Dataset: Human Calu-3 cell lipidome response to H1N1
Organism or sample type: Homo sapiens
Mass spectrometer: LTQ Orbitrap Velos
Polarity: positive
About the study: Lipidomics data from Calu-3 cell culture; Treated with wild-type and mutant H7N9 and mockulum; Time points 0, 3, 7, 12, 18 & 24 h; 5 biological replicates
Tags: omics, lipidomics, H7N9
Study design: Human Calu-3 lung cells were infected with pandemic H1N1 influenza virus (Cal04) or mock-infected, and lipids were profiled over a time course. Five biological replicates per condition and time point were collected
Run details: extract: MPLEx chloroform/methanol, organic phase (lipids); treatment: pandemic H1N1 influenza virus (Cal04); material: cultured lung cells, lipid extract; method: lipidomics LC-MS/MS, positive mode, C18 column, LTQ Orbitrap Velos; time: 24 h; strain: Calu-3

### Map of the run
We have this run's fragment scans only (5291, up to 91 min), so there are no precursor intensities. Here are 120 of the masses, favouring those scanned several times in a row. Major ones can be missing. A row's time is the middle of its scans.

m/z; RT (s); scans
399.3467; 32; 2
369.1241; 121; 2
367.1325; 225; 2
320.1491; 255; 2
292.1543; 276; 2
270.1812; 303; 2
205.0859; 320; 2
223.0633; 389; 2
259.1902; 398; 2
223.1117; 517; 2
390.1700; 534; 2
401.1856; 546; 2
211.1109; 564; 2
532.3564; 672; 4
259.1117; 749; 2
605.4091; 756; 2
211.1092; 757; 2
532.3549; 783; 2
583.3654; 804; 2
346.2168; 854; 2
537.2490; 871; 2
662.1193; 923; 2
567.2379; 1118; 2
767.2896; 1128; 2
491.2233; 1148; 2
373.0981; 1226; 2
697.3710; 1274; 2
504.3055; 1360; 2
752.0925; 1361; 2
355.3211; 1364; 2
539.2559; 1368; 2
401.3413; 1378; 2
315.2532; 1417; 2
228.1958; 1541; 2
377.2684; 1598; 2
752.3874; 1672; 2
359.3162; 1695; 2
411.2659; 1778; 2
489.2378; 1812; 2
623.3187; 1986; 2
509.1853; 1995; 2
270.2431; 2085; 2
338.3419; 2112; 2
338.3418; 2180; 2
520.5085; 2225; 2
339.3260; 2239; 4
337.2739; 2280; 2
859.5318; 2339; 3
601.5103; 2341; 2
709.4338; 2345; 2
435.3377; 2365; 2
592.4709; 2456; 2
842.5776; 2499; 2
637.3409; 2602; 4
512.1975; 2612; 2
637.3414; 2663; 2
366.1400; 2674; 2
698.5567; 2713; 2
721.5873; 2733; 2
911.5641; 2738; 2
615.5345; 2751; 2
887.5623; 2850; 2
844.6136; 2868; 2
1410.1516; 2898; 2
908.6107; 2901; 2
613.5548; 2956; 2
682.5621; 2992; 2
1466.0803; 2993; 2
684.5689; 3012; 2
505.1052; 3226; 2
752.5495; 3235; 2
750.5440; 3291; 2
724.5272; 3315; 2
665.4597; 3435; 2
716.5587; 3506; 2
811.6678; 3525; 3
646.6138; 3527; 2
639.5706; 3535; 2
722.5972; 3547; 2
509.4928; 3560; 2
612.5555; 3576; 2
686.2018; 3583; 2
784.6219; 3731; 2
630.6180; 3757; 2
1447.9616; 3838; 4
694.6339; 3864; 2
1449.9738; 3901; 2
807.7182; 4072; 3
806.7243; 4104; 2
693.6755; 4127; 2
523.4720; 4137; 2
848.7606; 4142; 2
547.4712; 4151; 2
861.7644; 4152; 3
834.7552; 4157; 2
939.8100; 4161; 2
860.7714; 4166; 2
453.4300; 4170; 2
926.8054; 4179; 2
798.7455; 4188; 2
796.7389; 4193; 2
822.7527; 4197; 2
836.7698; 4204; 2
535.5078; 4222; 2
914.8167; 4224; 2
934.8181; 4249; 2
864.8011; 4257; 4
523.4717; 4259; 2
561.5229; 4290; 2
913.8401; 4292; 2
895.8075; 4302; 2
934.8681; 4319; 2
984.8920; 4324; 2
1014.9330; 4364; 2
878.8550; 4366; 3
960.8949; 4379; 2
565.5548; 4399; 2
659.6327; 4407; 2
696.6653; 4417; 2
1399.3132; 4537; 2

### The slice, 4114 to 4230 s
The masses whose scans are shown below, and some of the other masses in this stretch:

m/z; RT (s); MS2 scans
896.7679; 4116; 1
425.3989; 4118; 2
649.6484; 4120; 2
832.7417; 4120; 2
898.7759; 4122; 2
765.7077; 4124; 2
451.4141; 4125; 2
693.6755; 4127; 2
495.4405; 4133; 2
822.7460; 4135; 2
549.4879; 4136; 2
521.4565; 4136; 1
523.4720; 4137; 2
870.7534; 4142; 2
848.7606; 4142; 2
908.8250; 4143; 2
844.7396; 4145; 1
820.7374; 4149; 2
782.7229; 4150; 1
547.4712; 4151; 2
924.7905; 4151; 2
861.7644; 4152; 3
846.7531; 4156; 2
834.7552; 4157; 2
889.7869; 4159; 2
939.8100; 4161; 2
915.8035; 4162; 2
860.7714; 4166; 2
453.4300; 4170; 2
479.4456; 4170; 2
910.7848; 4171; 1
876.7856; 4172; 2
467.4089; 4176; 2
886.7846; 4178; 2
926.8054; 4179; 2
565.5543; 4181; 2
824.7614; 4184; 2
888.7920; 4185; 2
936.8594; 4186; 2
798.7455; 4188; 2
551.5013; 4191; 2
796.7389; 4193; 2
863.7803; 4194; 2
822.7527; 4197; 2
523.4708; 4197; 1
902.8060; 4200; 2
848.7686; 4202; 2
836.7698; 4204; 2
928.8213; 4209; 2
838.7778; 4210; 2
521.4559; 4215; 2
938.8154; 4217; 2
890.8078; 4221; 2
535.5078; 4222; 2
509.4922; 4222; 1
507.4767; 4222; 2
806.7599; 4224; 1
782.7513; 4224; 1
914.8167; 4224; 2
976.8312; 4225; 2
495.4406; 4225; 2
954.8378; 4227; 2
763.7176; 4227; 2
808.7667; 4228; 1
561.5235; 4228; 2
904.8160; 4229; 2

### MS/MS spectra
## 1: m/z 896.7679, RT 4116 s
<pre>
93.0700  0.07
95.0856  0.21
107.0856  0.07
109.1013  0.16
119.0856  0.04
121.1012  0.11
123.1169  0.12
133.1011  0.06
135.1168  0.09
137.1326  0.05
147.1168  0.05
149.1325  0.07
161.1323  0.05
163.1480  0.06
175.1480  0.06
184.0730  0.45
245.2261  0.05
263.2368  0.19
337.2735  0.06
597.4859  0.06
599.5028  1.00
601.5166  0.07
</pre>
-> [M+NH4]+ of TG 54:6, C57H98O6 (rule-based lipid annotation).
Peak formulas, by exact mass:
  601.5166 C39H69O4+
  599.5028 C39H67O4+
  597.4859 C39H65O4+
  337.2735 C21H37O3+
  263.2368 C18H31O+
  245.2261 C18H29+
  175.1480 C13H19+
  163.1480 C12H19+
  161.1323 C12H17+
  149.1325 C11H17+
  147.1168 C11H15+
  137.1326 C10H17+
  135.1168 C10H15+
  133.1011 C10H13+
  123.1169 C9H15+
  121.1012 C9H13+
  119.0856 C9H11+
  109.1013 C8H13+
  107.0856 C8H11+
  95.0856 C7H11+
  93.0700 C7H9+

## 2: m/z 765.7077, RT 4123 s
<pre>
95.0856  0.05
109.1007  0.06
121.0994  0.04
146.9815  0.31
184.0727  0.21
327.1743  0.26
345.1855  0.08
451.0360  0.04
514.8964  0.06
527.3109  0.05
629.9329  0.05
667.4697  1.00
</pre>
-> Ion formula probably C47H93N2O5+. This ion alone may not settle the call. Some main peaks are unassigned, so the spectrum may be mixed.

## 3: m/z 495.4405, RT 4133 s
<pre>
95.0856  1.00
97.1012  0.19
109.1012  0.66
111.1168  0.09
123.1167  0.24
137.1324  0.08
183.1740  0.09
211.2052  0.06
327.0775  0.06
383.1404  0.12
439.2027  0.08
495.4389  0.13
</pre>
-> Composition C31H59O4+; not identified further. Estimated probability 0.98. Likely class: Glycerolipids.
Peak formulas, by exact mass:
  495.4389 C31H59O4+ precursor
  211.2052 C14H27O+
  183.1740 C12H23O+
  137.1324 C10H17+
  123.1167 C9H15+
  111.1168 C8H15+
  109.1012 C8H13+
  97.1012 C7H13+
  95.0856 C7H11+

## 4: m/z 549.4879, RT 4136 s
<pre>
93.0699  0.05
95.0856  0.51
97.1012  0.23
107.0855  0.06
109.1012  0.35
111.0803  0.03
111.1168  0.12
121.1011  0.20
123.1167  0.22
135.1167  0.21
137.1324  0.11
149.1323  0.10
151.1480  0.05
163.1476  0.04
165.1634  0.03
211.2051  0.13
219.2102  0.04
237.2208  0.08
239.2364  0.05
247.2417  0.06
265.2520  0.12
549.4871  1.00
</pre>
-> Composition C35H65O4+; not identified further. Estimated probability 0.99. Likely class: Glycerolipids.
Peak formulas, by exact mass:
  549.4871 C35H65O4+ precursor
  265.2520 C18H33O+
  247.2417 C18H31+
  239.2364 C16H31O+
  237.2208 C16H29O+
  219.2102 C16H27+
  211.2051 C14H27O+
  165.1634 C12H21+
  163.1476 C12H19+
  151.1480 C11H19+
  149.1323 C11H17+
  137.1324 C10H17+
  135.1167 C10H15+
  123.1167 C9H15+
  121.1011 C9H13+
  111.1168 C8H15+
  111.0803 C7H11O+
  109.1012 C8H13+
  107.0855 C8H11+
  97.1012 C7H13+
  95.0856 C7H11+
  93.0699 C7H9+

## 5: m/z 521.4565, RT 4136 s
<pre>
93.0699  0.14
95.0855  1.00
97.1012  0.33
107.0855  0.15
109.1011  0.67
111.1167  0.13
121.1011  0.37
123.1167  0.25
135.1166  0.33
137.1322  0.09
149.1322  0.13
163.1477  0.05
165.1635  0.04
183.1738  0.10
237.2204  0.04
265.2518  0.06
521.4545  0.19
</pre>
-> Composition C33H61O4+; not identified further. Estimated probability 1.00. Likely class: Glycerolipids.
Peak formulas, by exact mass:
  521.4545 C33H61O4+ precursor
  265.2518 C18H33O+
  237.2204 C16H29O+
  183.1738 C12H23O+
  165.1635 C12H21+
  163.1477 C12H19+
  149.1322 C11H17+
  137.1322 C10H17+
  135.1166 C10H15+
  123.1167 C9H15+
  121.1011 C9H13+
  111.1167 C8H15+
  109.1011 C8H13+
  107.0855 C8H11+
  97.1012 C7H13+
  95.0855 C7H11+
  93.0699 C7H9+

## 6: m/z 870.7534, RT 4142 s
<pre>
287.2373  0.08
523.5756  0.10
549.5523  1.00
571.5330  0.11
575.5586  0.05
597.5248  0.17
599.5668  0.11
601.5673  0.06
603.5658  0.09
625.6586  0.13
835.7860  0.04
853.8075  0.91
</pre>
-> Ion formula probably C55H100NO6+.

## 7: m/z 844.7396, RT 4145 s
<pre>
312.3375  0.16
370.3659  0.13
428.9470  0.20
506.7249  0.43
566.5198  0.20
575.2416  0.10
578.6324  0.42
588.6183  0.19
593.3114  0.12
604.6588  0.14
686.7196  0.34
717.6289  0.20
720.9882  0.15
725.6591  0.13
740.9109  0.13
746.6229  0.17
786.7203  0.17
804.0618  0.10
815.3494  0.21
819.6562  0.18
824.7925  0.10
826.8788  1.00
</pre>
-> Ion formula probably C53H98NO6+.

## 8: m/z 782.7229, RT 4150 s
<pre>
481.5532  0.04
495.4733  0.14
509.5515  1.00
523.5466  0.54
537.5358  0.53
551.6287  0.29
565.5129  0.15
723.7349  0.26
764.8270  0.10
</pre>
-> Composition C48H96NO6+; not identified further. Estimated probability 0.93.
Peak formulas, by exact mass:
  523.5466 C35H71O2+

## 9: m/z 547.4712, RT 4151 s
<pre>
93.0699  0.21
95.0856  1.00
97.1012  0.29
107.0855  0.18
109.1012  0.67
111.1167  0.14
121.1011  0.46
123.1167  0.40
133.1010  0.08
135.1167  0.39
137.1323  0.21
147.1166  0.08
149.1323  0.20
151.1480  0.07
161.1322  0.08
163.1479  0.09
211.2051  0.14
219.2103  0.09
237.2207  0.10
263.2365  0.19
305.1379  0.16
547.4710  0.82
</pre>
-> Ion C35H63O4+, likely [M+H-H2O]+ of C35H64O5; structure open. Estimated probability 0.92. Likely class: Glycerolipids.
Peak formulas, by exact mass:
  547.4710 C35H63O4+ precursor
  263.2365 C18H31O+
  237.2207 C16H29O+
  219.2103 C16H27+
  211.2051 C14H27O+
  163.1479 C12H19+
  161.1322 C12H17+
  151.1480 C11H19+
  149.1323 C11H17+
  147.1166 C11H15+
  137.1323 C10H17+
  135.1167 C10H15+
  133.1010 C10H13+
  123.1167 C9H15+
  121.1011 C9H13+
  111.1167 C8H15+
  109.1012 C8H13+
  107.0855 C8H11+
  97.1012 C7H13+
  95.0856 C7H11+
  93.0699 C7H9+

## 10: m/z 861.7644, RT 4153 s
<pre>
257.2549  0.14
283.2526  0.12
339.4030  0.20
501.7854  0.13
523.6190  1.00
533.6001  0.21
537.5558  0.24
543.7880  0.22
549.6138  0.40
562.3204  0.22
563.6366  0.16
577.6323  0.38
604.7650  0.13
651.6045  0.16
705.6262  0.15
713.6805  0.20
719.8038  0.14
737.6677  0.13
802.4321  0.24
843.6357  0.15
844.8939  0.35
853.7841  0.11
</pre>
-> Ion formula probably C53H101N2O6+. This ion alone may not settle the call.

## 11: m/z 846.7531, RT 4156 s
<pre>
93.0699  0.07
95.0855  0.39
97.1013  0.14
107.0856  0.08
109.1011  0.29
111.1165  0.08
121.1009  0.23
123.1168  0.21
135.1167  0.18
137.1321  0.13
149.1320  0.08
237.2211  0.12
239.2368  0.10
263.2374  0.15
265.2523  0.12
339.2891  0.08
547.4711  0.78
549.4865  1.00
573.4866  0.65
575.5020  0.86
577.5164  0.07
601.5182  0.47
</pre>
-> [M+NH4]+ of TG 50:3, C53H96O6 (rule-based lipid annotation).
Peak formulas, by exact mass:
  601.5182 C39H69O4+
  577.5164 C37H69O4+
  575.5020 C37H67O4+
  573.4866 C37H65O4+
  549.4865 C35H65O4+
  547.4711 C35H63O4+
  339.2891 C21H39O3+
  265.2523 C18H33O+
  263.2374 C18H31O+
  239.2368 C16H31O+
  237.2211 C16H29O+
  149.1320 C11H17+
  137.1321 C10H17+
  135.1167 C10H15+
  123.1168 C9H15+
  121.1009 C9H13+
  111.1165 C8H15+
  109.1011 C8H13+
  107.0856 C8H11+
  97.1013 C7H13+
  95.0855 C7H11+
  93.0699 C7H9+

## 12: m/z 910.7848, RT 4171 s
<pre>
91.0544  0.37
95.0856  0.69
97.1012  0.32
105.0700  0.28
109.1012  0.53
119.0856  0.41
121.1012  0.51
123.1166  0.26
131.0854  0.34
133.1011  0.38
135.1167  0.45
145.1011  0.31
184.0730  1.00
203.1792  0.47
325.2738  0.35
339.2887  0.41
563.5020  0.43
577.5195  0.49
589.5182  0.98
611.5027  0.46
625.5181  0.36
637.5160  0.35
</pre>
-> triacylglycerol; TG 55:6; C58H100O6; [M+NH4]+.
Peak formulas, by exact mass:
  637.5160 C42H69O4+
  625.5181 C41H69O4+
  611.5027 C40H67O4+
  589.5182 C38H69O4+
  577.5195 C37H69O4+
  563.5020 C36H67O4+
  339.2887 C21H39O3+
  325.2738 C20H37O3+
  203.1792 C15H23+
  145.1011 C11H13+
  135.1167 C10H15+
  133.1011 C10H13+
  131.0854 C10H11+
  123.1166 C9H15+
  121.1012 C9H13+
  119.0856 C9H11+
  109.1012 C8H13+
  105.0700 C8H9+
  97.1012 C7H13+
  95.0856 C7H11+
  91.0544 C7H7+

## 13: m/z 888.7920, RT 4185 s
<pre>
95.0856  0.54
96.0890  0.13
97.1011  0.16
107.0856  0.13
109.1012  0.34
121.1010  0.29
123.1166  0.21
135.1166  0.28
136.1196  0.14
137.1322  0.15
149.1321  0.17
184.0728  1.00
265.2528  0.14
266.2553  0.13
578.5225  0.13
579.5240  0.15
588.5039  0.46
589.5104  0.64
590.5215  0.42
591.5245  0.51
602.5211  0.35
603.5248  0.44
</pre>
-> Low-mass fragments fit 149.1321 C11H17+, 137.1322 C10H17+, 135.1166 C10H15+, 123.1166 C9H15+, 121.1010 C9H13+, 109.1012 C8H13+, 107.0856 C8H11+, 97.1011 C7H13+, 95.0856 C7H11+. No formula scored well. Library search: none.

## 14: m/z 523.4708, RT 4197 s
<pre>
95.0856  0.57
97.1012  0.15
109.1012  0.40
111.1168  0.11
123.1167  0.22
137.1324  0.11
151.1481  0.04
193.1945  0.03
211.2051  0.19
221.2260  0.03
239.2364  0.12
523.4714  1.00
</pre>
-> Composition C33H63O4+; not identified further. Estimated probability 0.96.
Peak formulas, by exact mass:
  523.4714 C33H63O4+ precursor
  239.2364 C16H31O+
  221.2260 C16H29+
  211.2051 C14H27O+
  193.1945 C14H25+
  151.1481 C11H19+
  137.1324 C10H17+
  123.1167 C9H15+
  111.1168 C8H15+
  109.1012 C8H13+
  97.1012 C7H13+
  95.0856 C7H11+

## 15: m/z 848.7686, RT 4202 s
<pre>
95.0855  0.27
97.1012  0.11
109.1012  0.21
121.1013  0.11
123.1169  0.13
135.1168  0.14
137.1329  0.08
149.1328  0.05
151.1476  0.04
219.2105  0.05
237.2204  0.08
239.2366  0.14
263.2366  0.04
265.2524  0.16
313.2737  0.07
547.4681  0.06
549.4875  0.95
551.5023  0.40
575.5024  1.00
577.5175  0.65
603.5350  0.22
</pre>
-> Lipid: TG 50:2 (C53H98O6, [M+NH4]+).
Peak formulas, by exact mass:
  603.5350 C39H71O4+
  577.5175 C37H69O4+
  575.5024 C37H67O4+
  551.5023 C35H67O4+
  549.4875 C35H65O4+
  313.2737 C19H37O3+
  265.2524 C18H33O+
  263.2366 C18H31O+
  239.2366 C16H31O+
  237.2204 C16H29O+
  219.2105 C16H27+
  151.1476 C11H19+
  149.1328 C11H17+
  137.1329 C10H17+
  135.1168 C10H15+
  123.1169 C9H15+
  121.1013 C9H13+
  109.1012 C8H13+
  97.1012 C7H13+
  95.0855 C7H11+

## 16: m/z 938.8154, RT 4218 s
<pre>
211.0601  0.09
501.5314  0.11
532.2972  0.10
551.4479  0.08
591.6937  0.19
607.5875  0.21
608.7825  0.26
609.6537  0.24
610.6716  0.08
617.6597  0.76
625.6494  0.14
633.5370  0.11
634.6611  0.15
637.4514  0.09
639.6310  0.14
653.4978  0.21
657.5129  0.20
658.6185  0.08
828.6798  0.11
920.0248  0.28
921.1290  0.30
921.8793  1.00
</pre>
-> Ion formula probably C60H108NO6+.

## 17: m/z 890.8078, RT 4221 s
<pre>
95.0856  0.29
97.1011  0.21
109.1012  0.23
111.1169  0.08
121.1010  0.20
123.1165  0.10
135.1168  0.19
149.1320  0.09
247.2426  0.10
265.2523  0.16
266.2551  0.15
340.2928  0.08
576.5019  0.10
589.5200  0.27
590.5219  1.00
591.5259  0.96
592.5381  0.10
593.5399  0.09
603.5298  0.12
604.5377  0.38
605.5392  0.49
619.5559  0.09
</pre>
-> Composition C56H106NO6+; not identified further. What was isolated is the M+2 isotope of that ion.

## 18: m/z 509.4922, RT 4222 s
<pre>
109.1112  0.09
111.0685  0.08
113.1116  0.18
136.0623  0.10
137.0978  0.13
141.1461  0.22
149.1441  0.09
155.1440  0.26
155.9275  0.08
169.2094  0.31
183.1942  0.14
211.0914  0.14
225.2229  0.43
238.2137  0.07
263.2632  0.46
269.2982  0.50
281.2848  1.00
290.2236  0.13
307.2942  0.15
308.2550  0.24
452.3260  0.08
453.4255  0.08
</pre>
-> Ion formula probably C33H65O3+.

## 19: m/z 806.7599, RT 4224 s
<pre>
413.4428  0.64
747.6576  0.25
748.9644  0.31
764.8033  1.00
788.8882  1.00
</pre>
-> Ion formula probably C51H100NO5+.

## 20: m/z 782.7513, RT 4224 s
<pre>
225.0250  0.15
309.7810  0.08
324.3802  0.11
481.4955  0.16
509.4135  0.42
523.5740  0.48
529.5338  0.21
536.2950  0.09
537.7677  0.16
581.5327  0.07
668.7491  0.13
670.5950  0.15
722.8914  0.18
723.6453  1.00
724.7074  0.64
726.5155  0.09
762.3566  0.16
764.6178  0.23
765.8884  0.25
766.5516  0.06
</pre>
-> Ion formula probably C49H98NO5+. What was isolated is the M+2 isotope of that ion.

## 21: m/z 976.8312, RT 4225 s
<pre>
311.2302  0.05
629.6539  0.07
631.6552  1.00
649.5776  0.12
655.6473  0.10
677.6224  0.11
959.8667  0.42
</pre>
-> Ion formula probably C63H110NO6+.

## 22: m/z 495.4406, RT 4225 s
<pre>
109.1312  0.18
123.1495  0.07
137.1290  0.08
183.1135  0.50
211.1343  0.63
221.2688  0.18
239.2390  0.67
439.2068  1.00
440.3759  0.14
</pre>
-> Composition C31H59O4+; not identified further. A better scan would help confirm this.

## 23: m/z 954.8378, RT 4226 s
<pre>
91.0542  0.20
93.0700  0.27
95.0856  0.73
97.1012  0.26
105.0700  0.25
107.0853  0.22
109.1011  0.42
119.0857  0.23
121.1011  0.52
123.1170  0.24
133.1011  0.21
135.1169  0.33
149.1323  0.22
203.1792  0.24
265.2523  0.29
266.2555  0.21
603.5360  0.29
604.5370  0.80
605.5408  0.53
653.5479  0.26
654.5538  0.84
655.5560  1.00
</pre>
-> Composition C61H110NO6+; not identified further. Estimated probability 0.93. Likely class: Glycerolipids. What was isolated is the M+2 isotope of that ion.

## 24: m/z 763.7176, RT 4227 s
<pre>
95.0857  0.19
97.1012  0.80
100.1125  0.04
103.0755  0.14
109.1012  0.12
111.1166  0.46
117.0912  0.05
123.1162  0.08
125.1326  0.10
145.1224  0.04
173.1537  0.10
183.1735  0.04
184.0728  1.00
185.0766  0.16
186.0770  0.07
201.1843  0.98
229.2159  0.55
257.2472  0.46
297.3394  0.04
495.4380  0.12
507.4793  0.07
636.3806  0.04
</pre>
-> Low-mass fragments fit 173.1537 C10H21O2+, 125.1326 C9H17+, 123.1162 C9H15+, 111.1166 C8H15+, 109.1012 C8H13+, 103.0755 C5H11O2+, 97.1012 C7H13+, 95.0857 C7H11+. No formula scored well. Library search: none.

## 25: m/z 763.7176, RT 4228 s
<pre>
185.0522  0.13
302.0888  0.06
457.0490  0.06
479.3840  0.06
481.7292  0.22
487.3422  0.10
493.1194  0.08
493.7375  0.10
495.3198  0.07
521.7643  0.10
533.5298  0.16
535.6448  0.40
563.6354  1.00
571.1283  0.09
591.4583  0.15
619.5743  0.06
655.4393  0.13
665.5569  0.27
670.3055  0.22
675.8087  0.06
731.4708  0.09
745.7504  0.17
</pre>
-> Ion formula probably C49H95O5+. A better scan would help confirm this.

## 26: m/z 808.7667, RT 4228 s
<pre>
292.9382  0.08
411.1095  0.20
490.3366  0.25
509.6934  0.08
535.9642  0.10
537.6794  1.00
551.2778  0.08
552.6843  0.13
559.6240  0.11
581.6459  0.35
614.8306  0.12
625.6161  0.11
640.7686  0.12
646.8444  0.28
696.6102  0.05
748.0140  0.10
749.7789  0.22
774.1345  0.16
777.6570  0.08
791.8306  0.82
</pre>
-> Ion formula probably C51H100NO5+. What was isolated is the M+2 isotope of that ion.

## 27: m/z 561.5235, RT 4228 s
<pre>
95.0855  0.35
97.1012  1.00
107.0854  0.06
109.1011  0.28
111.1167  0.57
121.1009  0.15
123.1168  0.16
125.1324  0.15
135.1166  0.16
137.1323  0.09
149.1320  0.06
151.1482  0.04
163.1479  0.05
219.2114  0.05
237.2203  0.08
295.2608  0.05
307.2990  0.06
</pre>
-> Candidate ion formulas, none certain: C37H69O3+ 0.87. Under C37H69O3+: assigned ions: 307.2990 C21H39O+, 237.2203 C16H29O+, 219.2114 C16H27+, 163.1479 C12H19+, 151.1482 C11H19+, 149.1320 C11H17+, 137.1323 C10H17+, 135.1166 C10H15+, 125.1324 C9H17+, 123.1168 C9H15+, 121.1009 C9H13+, 111.1167 C8H15+, 109.1011 C8H13+, 107.0854 C8H11+, 97.1012 C7H13+, 95.0855 C7H11+. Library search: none.

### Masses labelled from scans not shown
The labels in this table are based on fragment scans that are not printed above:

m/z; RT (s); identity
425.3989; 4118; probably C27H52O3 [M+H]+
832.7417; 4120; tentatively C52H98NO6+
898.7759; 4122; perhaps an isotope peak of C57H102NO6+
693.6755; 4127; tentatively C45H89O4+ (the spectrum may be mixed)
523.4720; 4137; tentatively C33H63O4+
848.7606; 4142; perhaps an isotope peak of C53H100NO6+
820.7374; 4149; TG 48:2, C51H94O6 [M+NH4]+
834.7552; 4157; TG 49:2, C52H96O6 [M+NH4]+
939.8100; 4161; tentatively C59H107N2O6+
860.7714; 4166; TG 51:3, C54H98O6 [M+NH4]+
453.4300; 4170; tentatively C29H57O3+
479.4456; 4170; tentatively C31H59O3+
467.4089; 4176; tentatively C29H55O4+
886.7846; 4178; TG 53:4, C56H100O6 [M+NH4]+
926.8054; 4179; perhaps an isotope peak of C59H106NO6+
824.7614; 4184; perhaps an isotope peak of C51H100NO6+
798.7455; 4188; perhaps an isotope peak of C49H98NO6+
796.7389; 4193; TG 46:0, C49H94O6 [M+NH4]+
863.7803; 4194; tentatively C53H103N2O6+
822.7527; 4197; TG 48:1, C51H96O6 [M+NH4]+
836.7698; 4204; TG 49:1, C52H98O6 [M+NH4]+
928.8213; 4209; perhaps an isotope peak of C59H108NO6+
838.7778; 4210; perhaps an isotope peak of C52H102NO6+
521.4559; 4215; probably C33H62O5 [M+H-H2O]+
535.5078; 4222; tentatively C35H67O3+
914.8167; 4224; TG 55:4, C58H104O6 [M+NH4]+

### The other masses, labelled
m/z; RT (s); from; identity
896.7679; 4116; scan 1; TG 54:6, C57H98O6 [M+NH4]+
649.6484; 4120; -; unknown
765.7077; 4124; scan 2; tentatively C47H93N2O5+ (the spectrum may be mixed)
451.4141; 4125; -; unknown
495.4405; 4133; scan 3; C31H59O4+
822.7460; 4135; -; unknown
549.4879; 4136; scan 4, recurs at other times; C35H65O4+ (perhaps background, or a peak's tail)
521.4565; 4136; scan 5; C33H61O4+
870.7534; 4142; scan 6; tentatively C55H100NO6+
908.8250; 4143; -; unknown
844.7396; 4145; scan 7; tentatively C53H98NO6+
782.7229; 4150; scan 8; C48H96NO6+
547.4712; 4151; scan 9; probably C35H64O5 [M+H-H2O]+
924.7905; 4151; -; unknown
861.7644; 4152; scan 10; tentatively C53H101N2O6+
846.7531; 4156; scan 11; TG 50:3, C53H96O6 [M+NH4]+
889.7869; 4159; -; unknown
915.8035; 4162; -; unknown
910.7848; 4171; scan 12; TG 55:6, C58H100O6 [M+NH4]+
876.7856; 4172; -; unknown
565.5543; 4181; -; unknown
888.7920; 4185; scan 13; unknown
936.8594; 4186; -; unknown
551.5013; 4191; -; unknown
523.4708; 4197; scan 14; C33H63O4+
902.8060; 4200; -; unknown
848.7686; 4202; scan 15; TG 50:2, C53H98O6 [M+NH4]+
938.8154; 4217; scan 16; tentatively C60H108NO6+
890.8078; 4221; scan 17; perhaps an isotope peak of C56H106NO6+
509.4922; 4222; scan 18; tentatively C33H65O3+
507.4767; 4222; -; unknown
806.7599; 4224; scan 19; tentatively C51H100NO5+
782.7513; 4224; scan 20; perhaps an isotope peak of C49H98NO5+
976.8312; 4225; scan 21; tentatively C63H110NO6+
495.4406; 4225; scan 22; probably C31H59O4+
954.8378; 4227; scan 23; perhaps an isotope peak of C61H110NO6+
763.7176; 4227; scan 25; tentatively C49H95O5+
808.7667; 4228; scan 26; perhaps an isotope peak of C51H100NO5+
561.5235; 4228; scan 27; unknown
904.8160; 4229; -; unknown